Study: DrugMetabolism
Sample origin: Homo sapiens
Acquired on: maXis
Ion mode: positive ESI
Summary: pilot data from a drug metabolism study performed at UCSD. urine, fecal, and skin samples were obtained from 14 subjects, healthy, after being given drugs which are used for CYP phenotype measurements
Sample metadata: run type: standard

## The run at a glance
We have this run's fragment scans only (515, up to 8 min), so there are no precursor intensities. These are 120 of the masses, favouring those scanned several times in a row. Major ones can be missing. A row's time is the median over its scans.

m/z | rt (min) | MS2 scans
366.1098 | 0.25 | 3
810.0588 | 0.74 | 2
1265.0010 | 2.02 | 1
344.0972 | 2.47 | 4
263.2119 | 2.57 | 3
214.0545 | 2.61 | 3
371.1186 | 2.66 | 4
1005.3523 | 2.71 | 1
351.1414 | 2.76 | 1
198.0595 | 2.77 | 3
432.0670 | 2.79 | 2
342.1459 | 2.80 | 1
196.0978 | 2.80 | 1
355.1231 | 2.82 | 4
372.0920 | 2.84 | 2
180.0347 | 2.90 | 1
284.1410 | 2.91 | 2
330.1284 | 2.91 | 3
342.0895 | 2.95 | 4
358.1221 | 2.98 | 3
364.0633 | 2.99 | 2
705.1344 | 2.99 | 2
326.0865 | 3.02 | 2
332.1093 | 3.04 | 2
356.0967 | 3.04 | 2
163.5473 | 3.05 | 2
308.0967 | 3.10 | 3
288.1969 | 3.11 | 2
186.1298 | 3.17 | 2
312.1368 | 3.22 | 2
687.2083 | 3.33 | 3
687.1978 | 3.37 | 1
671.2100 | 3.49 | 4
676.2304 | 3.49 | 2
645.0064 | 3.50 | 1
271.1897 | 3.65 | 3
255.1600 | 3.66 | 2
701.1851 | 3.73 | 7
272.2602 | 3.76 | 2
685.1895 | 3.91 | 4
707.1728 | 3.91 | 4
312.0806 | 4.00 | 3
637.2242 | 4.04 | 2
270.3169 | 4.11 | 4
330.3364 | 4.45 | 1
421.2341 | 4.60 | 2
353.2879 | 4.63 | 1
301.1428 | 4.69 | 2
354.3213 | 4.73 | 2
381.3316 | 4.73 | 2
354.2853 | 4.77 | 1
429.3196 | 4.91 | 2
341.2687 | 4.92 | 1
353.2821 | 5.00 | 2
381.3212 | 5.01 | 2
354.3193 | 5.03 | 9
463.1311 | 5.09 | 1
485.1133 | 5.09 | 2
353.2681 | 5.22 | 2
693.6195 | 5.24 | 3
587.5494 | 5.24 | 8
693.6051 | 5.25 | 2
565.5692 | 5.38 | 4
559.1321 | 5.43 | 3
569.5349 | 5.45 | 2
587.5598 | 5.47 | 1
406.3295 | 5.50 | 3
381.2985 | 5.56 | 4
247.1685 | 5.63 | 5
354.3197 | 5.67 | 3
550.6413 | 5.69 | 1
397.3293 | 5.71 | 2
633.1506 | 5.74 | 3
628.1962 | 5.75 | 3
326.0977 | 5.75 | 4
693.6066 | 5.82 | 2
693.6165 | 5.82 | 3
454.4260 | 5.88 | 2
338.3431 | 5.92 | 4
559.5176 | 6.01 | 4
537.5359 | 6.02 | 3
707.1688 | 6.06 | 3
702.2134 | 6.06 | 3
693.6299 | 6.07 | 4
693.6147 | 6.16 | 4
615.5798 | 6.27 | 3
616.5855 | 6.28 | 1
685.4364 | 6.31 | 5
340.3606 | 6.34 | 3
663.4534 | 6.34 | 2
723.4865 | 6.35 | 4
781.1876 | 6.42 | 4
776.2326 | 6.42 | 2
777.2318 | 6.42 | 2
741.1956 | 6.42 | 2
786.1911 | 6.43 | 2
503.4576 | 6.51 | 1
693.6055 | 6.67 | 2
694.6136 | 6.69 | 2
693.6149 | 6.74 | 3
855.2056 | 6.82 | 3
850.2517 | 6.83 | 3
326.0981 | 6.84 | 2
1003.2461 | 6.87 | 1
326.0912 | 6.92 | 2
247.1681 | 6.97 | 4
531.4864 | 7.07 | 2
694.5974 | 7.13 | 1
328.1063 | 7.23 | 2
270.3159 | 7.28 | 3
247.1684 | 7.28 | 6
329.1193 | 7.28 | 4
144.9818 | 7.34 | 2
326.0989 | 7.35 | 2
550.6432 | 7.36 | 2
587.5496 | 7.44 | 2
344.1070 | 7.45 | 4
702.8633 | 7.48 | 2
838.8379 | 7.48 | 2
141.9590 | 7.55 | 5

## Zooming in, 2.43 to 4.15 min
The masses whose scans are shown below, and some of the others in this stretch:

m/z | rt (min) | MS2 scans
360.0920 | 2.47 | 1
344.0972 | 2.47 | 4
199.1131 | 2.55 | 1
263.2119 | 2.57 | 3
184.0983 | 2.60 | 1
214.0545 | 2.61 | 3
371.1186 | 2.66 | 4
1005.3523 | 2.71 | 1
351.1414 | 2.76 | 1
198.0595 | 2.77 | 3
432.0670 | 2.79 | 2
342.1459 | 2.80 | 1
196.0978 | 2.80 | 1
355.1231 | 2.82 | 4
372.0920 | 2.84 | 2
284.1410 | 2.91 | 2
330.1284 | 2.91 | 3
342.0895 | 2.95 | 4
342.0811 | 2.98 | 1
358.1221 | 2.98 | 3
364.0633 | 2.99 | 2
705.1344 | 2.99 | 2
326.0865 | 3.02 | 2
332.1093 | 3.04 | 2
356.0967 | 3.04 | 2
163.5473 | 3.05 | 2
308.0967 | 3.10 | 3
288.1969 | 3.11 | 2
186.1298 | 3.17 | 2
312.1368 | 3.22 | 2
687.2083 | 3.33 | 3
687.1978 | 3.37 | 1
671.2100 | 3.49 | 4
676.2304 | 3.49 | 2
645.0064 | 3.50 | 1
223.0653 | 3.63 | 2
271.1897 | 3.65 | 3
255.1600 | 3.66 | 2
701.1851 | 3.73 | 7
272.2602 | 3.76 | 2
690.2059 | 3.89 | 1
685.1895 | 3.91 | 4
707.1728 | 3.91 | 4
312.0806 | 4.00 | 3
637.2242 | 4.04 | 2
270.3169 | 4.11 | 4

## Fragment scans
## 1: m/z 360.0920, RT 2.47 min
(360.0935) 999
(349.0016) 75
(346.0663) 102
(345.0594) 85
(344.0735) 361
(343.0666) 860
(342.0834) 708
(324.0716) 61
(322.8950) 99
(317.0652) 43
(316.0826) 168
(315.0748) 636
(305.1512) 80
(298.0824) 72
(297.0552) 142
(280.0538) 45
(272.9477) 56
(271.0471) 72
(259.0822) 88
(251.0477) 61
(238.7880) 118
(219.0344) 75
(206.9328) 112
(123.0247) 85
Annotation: Neutral losses: NH3 to 343.0666. Ranked ion formulas (unconfirmed): C18H13F3N3O2+ 0.20.

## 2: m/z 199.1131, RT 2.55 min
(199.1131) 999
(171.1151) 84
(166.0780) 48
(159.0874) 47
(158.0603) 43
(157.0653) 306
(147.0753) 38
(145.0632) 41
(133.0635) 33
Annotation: Ion formula probably C14H15O+. May be an in-source fragment.
Peak assignments:
m/z 133.0635 C9H9O+ (loss of C5H6)
m/z 145.0632 C10H9O+ (loss of C4H6)
m/z 157.0653 C11H9O+ (loss of C3H6)
m/z 171.1151 C13H15+ (loss of CO)
m/z 199.1131 precursor

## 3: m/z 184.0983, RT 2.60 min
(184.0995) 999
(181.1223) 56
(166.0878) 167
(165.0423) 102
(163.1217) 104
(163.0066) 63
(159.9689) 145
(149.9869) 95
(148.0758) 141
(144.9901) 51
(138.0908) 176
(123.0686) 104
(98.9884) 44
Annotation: Neutral losses: H2O to 166.0878, 2 H2O to 148.0758.

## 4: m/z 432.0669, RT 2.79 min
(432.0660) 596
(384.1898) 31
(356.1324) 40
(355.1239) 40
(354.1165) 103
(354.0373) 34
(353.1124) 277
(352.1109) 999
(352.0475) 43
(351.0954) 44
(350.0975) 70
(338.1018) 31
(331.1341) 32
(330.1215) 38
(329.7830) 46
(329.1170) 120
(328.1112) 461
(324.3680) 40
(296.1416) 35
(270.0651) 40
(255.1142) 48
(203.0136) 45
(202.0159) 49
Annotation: Neutral losses: SO3 to 352.1109. Ranked ion formulas (unconfirmed): C19H18N3O5S2+ 0.13.

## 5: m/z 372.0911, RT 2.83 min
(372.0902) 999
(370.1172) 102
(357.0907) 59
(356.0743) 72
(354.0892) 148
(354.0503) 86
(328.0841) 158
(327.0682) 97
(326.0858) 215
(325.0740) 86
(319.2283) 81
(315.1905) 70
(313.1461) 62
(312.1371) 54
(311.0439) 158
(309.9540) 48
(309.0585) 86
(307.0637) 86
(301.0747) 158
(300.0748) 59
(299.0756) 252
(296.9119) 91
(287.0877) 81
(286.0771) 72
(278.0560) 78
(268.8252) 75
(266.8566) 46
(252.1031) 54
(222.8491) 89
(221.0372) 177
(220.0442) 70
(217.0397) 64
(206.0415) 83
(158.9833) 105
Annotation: Neutral losses: CH3NO to 327.0682, CH2O2 to 326.0858.

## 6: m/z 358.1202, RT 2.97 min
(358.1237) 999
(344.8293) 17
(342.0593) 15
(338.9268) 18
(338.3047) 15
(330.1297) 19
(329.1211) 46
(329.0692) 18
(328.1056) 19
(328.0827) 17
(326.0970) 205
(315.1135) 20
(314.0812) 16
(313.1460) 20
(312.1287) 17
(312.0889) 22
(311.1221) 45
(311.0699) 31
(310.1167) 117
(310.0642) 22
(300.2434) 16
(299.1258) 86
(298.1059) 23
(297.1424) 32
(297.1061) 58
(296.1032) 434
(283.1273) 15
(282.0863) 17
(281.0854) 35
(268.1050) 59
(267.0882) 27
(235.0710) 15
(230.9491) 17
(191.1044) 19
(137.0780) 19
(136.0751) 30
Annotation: Neutral losses: CH4S to 310.1167. Ranked ion formulas (unconfirmed): C18H20N3O3S+ 0.22.

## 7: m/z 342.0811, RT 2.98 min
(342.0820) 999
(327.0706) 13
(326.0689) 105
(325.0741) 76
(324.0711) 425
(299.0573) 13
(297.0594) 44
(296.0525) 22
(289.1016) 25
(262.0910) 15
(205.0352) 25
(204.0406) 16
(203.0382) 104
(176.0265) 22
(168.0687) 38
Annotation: alpha-Hydroxymidazolam, C18H13ClFN3O, [M+H]+, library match (level 2). SMILES OCc1ncc2n1-c1ccc(Cl)cc1C(c1ccccc1F)=NC2.
Peak assignments:
m/z 297.0594 C17H11ClFN2+ (loss of CH3NO)
m/z 324.0711 C18H12ClFN3+ (loss of H2O)
m/z 342.0820 precursor

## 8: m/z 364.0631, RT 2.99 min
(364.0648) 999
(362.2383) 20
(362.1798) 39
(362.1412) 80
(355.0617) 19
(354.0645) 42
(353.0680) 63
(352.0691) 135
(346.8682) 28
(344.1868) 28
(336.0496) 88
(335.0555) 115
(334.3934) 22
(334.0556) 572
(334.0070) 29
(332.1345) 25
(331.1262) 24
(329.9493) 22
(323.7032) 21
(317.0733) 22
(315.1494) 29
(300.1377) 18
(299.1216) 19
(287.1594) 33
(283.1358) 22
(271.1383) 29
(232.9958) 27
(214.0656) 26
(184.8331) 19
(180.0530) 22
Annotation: Elutes with scan 7, and the two masses fit one molecule, C18H13ClFN3O, as [M+H]+ there and [M+Na]+ here. So this ion is probably C18H13ClFN3NaO+.

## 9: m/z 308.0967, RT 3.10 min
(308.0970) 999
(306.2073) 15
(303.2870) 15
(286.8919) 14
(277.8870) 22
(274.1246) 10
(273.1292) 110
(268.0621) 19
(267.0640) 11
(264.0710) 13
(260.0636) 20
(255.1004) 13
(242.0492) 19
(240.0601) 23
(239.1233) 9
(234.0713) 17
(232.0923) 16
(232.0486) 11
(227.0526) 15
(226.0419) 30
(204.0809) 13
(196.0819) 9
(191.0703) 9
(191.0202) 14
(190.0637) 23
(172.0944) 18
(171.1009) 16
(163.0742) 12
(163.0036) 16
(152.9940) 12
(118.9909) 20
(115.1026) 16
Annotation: Ion formula probably C18H15ClN3+. This scan alone may not settle the call.

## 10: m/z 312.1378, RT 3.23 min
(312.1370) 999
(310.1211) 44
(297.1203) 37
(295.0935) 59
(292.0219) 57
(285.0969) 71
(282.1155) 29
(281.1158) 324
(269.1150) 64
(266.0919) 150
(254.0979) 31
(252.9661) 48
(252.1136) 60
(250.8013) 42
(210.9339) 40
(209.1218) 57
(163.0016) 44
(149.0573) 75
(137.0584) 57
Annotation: Neutral losses: C2H4O2 to 252.1136. Ranked ion formulas (unconfirmed): C14H22N3O3S+ 0.08.

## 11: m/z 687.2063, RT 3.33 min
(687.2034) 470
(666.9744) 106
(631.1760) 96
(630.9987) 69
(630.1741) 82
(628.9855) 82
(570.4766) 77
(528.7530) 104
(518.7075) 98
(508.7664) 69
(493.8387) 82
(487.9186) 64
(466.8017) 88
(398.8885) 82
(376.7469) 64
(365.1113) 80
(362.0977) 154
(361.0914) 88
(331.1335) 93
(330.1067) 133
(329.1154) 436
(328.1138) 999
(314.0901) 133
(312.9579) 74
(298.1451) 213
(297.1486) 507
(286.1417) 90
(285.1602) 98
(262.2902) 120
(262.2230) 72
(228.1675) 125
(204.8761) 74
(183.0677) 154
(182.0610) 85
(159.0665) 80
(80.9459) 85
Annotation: Unassigned.

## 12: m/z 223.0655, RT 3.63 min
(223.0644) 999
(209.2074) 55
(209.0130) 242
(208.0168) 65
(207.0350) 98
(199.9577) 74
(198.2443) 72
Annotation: Likely siloxane background ion. This scan alone may not settle the call.

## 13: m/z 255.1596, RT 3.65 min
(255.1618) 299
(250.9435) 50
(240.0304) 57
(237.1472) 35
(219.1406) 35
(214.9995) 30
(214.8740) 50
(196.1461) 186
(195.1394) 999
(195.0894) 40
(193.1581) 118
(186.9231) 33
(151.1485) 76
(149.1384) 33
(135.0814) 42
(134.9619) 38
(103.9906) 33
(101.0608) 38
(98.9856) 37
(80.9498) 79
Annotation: Composition C14H23O4+; not identified further. This scan alone may not settle the call.

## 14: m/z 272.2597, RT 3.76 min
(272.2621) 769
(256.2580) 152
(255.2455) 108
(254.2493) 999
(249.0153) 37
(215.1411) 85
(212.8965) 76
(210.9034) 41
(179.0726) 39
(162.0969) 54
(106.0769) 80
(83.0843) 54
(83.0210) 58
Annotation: Neutral losses: H2O to 254.2493. Ranked ion formulas (unconfirmed): C16H34NO2+ 0.75. If right, neutral C16H33NO2, [M+H]+. Assuming C16H34NO2+: assigned ions: 254.2493 C16H32NO+, 83.0843 C6H11+.

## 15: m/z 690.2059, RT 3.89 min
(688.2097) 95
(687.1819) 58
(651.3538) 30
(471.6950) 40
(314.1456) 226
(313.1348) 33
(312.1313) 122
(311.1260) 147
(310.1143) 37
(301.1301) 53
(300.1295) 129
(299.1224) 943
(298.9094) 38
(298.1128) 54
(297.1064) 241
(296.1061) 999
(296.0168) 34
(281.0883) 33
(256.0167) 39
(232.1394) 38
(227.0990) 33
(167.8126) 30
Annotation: Ranked ion formulas (unconfirmed): C32H36NO16+ 0.11.

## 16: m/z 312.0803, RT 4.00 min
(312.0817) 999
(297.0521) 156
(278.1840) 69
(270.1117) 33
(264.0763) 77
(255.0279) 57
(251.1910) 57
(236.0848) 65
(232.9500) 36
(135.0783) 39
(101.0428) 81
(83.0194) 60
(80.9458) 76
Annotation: Neutral losses: CH4S to 264.0763. Ranked ion formulas (unconfirmed): C16H14N3O2S+ 0.26.

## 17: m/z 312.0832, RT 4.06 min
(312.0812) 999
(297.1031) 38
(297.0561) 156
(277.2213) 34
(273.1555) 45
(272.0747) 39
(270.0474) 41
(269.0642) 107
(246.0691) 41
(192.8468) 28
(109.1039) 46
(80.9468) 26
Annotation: Ranked ion formulas (unconfirmed): C12H14N3O7+ 0.34; C13H18N3O2S2+ 0.14.

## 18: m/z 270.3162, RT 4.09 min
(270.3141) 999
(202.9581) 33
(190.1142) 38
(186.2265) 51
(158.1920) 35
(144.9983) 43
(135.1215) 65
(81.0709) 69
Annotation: Ion formula probably C18H40N+. This scan alone may not settle the call.

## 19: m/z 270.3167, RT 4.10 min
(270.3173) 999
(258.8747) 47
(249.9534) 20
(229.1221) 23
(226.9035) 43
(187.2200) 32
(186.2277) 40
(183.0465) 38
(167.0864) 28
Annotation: Ion formula probably C18H40N+. This scan alone may not settle the call.

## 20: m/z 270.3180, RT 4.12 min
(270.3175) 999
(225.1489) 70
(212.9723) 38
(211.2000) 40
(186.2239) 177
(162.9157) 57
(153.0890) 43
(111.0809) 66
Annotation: Composition C18H40N+; not identified further. This scan alone may not settle the call.

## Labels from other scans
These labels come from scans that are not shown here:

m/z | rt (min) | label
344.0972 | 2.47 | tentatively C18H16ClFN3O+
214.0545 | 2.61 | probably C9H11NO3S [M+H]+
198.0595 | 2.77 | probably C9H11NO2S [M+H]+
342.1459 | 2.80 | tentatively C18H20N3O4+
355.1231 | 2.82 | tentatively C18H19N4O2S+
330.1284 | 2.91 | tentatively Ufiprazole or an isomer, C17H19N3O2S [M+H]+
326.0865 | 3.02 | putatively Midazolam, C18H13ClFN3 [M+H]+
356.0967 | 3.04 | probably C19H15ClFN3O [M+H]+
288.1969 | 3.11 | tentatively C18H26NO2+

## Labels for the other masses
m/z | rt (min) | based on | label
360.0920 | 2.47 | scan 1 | unknown
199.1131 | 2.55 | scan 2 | tentatively C14H15O+
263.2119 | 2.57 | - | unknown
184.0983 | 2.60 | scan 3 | unknown
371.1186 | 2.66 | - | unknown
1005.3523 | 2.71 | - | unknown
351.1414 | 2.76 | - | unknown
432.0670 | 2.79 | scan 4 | unknown
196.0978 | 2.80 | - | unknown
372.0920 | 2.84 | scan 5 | unknown
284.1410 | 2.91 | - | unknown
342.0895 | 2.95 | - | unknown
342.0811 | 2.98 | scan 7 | putatively alpha-Hydroxymidazolam, C18H13ClFN3O [M+H]+
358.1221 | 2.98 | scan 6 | unknown
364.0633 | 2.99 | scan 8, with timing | probably [M+Na]+ of the molecule that gives 342.0811 (putatively alpha-Hydroxymidazolam)
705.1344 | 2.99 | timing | probably [2M+Na]+ of the molecule that gives 342.0811 (putatively alpha-Hydroxymidazolam)
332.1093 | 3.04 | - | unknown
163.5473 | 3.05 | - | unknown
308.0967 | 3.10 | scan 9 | tentatively C18H15ClN3+
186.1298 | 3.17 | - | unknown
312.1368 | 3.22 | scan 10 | unknown
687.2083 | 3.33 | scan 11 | unknown
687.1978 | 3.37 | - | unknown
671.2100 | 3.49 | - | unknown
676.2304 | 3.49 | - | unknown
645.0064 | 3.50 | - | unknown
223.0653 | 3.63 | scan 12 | probably a siloxane background ion
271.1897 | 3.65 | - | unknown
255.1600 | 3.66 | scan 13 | probably C14H23O4+
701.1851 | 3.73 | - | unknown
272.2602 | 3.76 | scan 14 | unknown
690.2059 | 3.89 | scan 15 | unknown
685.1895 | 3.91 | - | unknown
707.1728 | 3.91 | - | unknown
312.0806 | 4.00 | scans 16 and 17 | unknown
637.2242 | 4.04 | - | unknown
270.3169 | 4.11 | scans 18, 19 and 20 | tentatively C18H40N+

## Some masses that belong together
- At 2.98 min, 3 masses probably come from one molecule, putatively alpha-Hydroxymidazolam (C18H13ClFN3O): 342.0811 [M+H]+, 364.0633 [M+Na]+ and 705.1344 [2M+Na]+.